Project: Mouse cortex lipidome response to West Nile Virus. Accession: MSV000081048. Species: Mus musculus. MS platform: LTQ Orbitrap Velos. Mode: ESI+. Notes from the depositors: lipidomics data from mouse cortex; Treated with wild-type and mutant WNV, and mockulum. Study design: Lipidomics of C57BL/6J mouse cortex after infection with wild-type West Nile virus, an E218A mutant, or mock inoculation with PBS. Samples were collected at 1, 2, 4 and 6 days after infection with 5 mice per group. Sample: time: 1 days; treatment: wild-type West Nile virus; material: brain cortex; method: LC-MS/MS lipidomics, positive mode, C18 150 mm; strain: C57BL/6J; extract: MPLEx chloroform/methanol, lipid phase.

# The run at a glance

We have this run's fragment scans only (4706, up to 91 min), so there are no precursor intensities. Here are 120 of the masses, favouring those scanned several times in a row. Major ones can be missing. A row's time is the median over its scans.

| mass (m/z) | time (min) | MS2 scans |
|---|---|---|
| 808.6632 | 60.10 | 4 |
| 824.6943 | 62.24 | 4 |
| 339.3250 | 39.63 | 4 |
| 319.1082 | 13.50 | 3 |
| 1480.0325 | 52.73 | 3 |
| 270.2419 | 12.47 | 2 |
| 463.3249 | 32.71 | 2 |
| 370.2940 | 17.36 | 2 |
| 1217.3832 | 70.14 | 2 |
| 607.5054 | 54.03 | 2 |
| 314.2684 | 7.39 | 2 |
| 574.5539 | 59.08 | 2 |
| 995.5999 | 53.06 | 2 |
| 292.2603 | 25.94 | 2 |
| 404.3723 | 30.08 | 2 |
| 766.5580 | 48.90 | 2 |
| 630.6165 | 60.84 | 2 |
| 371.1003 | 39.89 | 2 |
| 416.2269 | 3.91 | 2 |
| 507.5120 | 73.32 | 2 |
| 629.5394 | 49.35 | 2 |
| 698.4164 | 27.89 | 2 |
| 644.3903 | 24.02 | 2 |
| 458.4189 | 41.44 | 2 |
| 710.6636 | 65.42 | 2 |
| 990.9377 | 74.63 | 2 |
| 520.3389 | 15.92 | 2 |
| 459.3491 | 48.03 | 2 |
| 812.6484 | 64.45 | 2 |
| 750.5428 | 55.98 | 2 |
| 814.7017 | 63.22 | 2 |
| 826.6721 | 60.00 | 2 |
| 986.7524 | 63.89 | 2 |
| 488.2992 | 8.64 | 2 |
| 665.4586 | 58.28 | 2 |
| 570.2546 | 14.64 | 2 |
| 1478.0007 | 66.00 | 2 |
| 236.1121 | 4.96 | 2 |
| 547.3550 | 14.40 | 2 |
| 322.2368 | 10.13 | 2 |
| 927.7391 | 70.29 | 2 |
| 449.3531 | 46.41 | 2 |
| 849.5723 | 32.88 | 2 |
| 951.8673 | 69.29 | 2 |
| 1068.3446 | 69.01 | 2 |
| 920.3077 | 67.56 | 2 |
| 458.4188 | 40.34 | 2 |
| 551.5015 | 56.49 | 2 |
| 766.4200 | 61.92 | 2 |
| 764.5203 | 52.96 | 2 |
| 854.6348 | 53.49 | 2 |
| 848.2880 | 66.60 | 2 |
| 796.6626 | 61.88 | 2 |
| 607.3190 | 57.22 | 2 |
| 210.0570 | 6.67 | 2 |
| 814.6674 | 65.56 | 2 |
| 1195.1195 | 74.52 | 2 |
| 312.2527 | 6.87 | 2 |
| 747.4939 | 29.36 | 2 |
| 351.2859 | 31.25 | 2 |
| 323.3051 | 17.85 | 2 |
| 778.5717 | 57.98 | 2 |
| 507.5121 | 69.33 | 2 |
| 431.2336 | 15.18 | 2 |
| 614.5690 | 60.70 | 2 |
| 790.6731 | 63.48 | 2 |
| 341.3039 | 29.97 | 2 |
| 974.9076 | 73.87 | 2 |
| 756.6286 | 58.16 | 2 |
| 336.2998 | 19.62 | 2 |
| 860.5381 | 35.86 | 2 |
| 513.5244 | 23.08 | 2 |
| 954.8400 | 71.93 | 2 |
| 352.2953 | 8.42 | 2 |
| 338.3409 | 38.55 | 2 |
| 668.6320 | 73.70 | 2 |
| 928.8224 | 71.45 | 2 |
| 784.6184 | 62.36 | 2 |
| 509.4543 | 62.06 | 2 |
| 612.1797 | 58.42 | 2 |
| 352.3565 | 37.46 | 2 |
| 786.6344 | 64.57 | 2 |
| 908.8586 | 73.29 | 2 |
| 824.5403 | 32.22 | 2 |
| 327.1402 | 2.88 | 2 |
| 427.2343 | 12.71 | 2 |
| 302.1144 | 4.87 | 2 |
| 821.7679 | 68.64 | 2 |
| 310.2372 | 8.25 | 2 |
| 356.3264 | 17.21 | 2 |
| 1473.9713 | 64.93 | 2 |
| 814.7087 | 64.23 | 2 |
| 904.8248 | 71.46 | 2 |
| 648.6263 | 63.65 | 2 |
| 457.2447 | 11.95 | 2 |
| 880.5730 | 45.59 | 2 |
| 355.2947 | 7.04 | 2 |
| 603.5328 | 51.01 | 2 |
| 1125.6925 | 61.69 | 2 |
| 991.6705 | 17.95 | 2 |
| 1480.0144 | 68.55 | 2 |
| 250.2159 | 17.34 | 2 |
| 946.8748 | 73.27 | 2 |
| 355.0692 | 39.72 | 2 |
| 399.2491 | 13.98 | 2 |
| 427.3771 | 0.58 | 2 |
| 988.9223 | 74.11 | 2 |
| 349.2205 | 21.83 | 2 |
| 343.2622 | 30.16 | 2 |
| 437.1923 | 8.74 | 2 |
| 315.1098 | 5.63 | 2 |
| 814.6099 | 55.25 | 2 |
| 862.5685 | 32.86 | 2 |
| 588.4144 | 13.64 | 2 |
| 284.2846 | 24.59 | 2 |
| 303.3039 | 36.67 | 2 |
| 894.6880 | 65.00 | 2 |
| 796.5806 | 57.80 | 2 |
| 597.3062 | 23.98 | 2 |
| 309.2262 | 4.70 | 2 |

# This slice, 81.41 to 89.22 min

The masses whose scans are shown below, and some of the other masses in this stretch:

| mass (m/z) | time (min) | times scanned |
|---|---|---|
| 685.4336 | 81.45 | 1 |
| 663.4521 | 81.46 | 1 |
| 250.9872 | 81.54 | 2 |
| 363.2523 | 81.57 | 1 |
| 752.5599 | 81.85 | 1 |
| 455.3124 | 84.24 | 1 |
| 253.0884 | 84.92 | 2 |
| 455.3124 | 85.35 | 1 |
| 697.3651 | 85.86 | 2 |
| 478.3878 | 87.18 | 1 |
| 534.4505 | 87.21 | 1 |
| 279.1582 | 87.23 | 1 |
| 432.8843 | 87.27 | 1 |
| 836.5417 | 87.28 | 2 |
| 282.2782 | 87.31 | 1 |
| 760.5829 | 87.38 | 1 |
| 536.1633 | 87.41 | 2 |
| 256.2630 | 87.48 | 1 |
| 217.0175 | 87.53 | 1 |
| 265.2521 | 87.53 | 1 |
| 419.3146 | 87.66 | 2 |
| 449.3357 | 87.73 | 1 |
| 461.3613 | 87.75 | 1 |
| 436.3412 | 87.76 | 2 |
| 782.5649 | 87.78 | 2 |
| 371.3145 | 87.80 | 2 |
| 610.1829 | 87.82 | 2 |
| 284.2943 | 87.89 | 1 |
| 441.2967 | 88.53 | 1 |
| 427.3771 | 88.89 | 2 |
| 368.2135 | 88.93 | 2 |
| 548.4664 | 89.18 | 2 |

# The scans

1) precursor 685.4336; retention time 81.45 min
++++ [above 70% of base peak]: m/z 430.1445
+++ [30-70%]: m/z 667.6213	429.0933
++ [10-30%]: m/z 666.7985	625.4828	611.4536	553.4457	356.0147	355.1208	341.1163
The ion is C42H63NaO4P+. Another ion of the same compound would help confirm this.

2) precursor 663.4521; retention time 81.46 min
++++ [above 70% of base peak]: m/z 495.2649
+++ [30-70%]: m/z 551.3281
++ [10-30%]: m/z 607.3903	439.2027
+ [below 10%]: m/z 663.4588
[M+H]+ of C42H63O4P, probably Tris(2,4-di-tert-butylphenyl)phosphate, CC(C)(C)c1ccc(OP(=O)(Oc2ccc(C(C)(C)C)cc2C(C)(C)C)Oc2ccc(C(C)(C)C)cc2C(C)(C)C)c(C(C)(C)C)c1. (p = 0.80). Class: Organic phosphoric acids and derivatives.
Candidates for C42H63O4P [M+H]+, with the chance of each:
- 80% Tris(2,4-di-tert-butylphenyl)phosphate, CC(C)(C)c1ccc(OP(=O)(Oc2ccc(C(C)(C)C)cc2C(C)(C)C)Oc2ccc(C(C)(C)C)cc2C(C)(C)C)c(C(C)(C)C)c1
- 4% tris(3,5-ditert-butylphenyl) phosphate, CC(C)(C)c1cc(OP(=O)(Oc2cc(C(C)(C)C)cc(C(C)(C)C)c2)Oc2cc(C(C)(C)C)cc(C(C)(C)C)c2)cc(C(C)(C)C)c1
- 16% not listed
Assigned peaks:
- 663.4588 C42H64O4P+ precursor
- 607.3903 C38H56O4P+ (C4H8 lost)
- 551.3281 C34H48O4P+
- 495.2649 C30H40O4P+
- 439.2027 C26H32O4P+

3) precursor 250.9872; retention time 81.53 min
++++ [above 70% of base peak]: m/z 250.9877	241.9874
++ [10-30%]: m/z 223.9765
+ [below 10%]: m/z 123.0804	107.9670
Reads as inorganic or metal-containing ion. (p = 0.80)

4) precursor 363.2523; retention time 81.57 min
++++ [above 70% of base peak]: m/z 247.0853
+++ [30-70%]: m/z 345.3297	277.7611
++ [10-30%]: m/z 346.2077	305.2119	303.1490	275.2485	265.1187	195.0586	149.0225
The ion is C22H35O4+. A better scan would help confirm this. Some main peaks are unassigned, so the spectrum may be mixed.

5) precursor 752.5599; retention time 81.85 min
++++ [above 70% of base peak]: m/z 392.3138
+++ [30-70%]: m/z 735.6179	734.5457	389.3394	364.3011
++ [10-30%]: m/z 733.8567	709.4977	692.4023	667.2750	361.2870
Candidate ion formulas, none certain: C43H79NO7P+, score 0.38. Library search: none.

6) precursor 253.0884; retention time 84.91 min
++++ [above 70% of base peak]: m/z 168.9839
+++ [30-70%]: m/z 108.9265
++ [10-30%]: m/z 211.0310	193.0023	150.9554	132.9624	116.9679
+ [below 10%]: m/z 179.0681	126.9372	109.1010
By mass alone: 109.1010 C8H13+. Formula: undetermined. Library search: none.

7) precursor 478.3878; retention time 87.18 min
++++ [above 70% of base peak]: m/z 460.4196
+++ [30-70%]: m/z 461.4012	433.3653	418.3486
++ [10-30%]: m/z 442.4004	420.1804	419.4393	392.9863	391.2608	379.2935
Ion formula probably C29H52NO4+.

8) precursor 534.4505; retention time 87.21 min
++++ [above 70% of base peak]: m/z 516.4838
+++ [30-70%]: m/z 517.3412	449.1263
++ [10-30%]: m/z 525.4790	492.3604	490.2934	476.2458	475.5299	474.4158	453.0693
Ion formula probably C33H60NO4+. A better scan would help confirm this. Some main peaks are unassigned, so the spectrum may be mixed.

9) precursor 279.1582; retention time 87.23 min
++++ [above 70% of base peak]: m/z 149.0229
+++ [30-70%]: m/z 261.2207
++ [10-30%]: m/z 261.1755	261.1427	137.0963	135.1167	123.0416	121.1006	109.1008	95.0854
Likely formula C16H22O4 ([M+H]+, ion C16H23O4+). (p = 0.77). Class: Benzene and substituted derivatives. A better scan would help confirm this.
Candidates for C16H22O4 [M+H]+, with the chance of each:
- 8% Dibutyl phthalate, CCCCOC(=O)c1ccccc1C(=O)OCCCC
- 3% Diisobutyl phthalate, CC(C)COC(=O)c1ccccc1C(=O)OCC(C)C
- 89% not listed
Assigned peaks:
- 149.0229 C8H5O3+
- 137.0963 C9H13O+
- 135.1167 C10H15+
- 121.1006 C9H13+
- 109.1008 C8H13+
- 95.0854 C7H11+

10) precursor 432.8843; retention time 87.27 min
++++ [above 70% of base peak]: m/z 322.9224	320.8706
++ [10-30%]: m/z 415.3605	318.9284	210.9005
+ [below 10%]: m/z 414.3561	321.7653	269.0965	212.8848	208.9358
Reads as inorganic or metal-containing ion. (p = 0.80)

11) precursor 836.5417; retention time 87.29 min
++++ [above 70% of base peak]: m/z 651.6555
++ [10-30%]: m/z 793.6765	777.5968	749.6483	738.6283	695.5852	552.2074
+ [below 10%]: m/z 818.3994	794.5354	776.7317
Ion formula probably C46H79NO10P+. A better scan would help confirm this.

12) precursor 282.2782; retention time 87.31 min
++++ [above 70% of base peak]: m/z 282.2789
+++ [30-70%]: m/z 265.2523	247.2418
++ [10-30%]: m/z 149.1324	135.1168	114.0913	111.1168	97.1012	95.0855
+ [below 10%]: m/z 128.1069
A weak lead: FA 18:1 amide, C18H35NO, [M+H]+. (p = 0.53).
Assigned peaks:
- 282.2789 C18H36NO+ precursor
- 265.2523 C18H33O+ (NH3 lost)
- 247.2418 C18H31+ (H2O + NH3 lost)
- 149.1324 C11H17+
- 135.1168 C10H15+
- 128.1069 C7H14NO+
- 114.0913 C6H12NO+
- 111.1168 C8H15+
- 97.1012 C7H13+
- 95.0855 C7H11+

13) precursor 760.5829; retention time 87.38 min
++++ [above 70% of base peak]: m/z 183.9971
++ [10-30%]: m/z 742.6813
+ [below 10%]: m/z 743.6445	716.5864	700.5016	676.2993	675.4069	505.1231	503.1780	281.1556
Ion formula probably C42H83NO8P+. A better scan would help confirm this. Some main peaks are unassigned, so the spectrum may be mixed.

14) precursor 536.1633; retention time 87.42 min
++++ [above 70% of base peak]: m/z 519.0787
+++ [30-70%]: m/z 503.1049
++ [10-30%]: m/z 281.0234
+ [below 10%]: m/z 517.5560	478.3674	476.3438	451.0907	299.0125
Reads as siloxane background ion. A better scan would help confirm this. (p = 0.93)

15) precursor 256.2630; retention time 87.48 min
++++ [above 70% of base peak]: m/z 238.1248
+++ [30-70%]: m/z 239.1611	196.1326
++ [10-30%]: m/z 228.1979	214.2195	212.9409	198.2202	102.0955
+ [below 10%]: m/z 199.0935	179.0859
Ion formula probably C16H34NO+. A better scan would help confirm this. Some main peaks are unassigned, so the spectrum may be mixed.

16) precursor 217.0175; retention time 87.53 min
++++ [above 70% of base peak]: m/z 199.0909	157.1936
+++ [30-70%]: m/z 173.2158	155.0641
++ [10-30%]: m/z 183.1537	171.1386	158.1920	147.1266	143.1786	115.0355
Formula: undetermined. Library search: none.

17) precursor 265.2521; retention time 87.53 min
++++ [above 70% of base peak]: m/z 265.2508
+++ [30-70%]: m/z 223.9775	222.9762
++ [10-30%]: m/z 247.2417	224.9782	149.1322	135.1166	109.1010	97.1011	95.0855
Mass differences fit H2O to 247.2417. By mass alone: 149.1322 C11H17+, 135.1166 C10H15+, 109.1010 C8H13+, 97.1011 C7H13+, 95.0855 C7H11+. Formula: undetermined. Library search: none.

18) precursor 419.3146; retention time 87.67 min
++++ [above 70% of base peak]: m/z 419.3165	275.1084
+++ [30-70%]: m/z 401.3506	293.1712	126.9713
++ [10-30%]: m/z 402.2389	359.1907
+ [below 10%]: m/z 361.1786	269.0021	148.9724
Ion formula probably C26H43O4+. A better scan would help confirm this. Some main peaks are unassigned, so the spectrum may be mixed.

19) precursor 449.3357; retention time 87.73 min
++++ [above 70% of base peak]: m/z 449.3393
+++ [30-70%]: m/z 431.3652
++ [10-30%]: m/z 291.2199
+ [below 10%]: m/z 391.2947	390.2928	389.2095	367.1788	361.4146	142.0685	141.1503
Ion formula probably C26H45N2O4+. A better scan would help confirm this.

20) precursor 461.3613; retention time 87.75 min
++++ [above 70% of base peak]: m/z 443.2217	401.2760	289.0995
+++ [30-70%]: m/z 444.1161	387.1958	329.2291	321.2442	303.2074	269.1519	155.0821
Ion formula probably C29H49O4+. A better scan would help confirm this.

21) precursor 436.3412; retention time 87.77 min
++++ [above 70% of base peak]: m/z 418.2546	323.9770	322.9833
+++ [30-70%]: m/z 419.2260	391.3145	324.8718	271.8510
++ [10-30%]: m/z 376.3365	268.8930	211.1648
Ion formula probably C26H46NO4+. Some main peaks are unassigned, so the spectrum may be mixed.

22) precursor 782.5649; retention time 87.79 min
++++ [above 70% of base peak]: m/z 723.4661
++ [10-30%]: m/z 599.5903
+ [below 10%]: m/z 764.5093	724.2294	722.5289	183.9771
The ion is C42H82NNaO8P+. A better scan would help confirm this. Some main peaks are unassigned, so the spectrum may be mixed.

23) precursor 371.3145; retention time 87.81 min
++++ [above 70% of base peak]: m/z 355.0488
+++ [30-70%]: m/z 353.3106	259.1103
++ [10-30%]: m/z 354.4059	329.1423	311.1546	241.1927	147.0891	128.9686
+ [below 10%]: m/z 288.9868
The ion is C22H43O4+. A better scan would help confirm this. Some main peaks are unassigned, so the spectrum may be mixed.

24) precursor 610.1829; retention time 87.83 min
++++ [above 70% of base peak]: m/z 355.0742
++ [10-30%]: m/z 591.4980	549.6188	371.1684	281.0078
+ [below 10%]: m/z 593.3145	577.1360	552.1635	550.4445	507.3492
Reads as siloxane background ion. A better scan would help confirm this. (p = 0.93)

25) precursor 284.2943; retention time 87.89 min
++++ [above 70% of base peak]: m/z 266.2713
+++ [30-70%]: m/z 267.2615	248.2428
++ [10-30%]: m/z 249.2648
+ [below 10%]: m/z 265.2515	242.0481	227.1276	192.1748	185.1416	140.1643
Ion formula probably C18H38NO+.

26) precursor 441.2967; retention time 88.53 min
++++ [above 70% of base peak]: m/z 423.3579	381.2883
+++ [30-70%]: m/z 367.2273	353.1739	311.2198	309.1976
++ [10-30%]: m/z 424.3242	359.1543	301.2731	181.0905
Ion formula probably C26H42NaO4+. Another ion of the same compound would help confirm this.

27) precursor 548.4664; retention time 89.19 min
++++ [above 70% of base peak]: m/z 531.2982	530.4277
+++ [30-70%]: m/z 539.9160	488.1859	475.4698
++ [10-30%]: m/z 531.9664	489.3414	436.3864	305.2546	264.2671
Ion formula probably C34H62NO4+. A better scan would help confirm this.

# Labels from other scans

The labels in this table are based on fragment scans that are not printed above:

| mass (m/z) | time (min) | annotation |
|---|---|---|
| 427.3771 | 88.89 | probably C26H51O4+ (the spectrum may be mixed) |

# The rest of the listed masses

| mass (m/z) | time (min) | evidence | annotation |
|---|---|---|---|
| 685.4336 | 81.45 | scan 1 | probably C42H63NaO4P+ |
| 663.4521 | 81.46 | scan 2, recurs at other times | likely Tris(2,4-di-tert-butylphenyl)phosphate, C42H63O4P [M+H]+, usually a lab contaminant (perhaps background, or a peak's tail) |
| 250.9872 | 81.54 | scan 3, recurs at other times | probably an inorganic or metal-containing ion (perhaps background, or a peak's tail) |
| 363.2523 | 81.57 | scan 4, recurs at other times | probably C22H35O4+ (the spectrum may be mixed) (perhaps background, or a peak's tail) |
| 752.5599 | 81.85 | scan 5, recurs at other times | unknown (perhaps background, or a peak's tail) |
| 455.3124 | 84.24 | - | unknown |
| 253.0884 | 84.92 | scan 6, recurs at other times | unknown (perhaps background, or a peak's tail) |
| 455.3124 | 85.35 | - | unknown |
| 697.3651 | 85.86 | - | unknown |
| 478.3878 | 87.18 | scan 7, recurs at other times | tentatively C29H52NO4+ (perhaps background, or a peak's tail) |
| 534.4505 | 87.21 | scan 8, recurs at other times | tentatively C33H60NO4+ (the spectrum may be mixed) (perhaps background, or a peak's tail) |
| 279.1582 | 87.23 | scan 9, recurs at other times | probably C16H22O4 [M+H]+ (perhaps background, or a peak's tail) |
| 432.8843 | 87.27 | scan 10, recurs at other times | probably an inorganic or metal-containing ion (perhaps background, or a peak's tail) |
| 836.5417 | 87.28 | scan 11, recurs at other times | tentatively C46H79NO10P+ (perhaps background, or a peak's tail) |
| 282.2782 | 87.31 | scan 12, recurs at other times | tentatively FA 18:1 amide, C18H35NO [M+H]+, usually a lab contaminant (perhaps background, or a peak's tail) |
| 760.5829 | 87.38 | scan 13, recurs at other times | tentatively C42H83NO8P+ (the spectrum may be mixed) (perhaps background, or a peak's tail) |
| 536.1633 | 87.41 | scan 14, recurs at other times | probably a siloxane background ion (perhaps background, or a peak's tail) |
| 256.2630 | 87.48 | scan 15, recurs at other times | tentatively C16H34NO+ (the spectrum may be mixed) (perhaps background, or a peak's tail) |
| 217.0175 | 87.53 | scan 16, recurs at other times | unknown (perhaps background, or a peak's tail) |
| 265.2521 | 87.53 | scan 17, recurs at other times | unknown (perhaps background, or a peak's tail) |
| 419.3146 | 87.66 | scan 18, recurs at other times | tentatively C26H43O4+ (the spectrum may be mixed) (perhaps background, or a peak's tail) |
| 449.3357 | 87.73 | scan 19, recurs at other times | tentatively C26H45N2O4+ (perhaps background, or a peak's tail) |
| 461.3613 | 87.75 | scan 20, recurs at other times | tentatively C29H49O4+ (perhaps background, or a peak's tail) |
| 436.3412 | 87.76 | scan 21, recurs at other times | tentatively C26H46NO4+ (the spectrum may be mixed) (perhaps background, or a peak's tail) |
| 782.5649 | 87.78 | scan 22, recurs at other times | probably C42H82NNaO8P+ (the spectrum may be mixed) (perhaps background, or a peak's tail) |
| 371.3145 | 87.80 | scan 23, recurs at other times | probably C22H43O4+ (the spectrum may be mixed) (perhaps background, or a peak's tail) |
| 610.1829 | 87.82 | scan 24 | probably a siloxane background ion |
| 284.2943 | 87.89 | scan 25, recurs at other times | tentatively C18H38NO+ (perhaps background, or a peak's tail) |
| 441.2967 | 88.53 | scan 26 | tentatively C26H42NaO4+ |
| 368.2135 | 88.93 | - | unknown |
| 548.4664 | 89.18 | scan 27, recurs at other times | tentatively C34H62NO4+ (perhaps background, or a peak's tail) |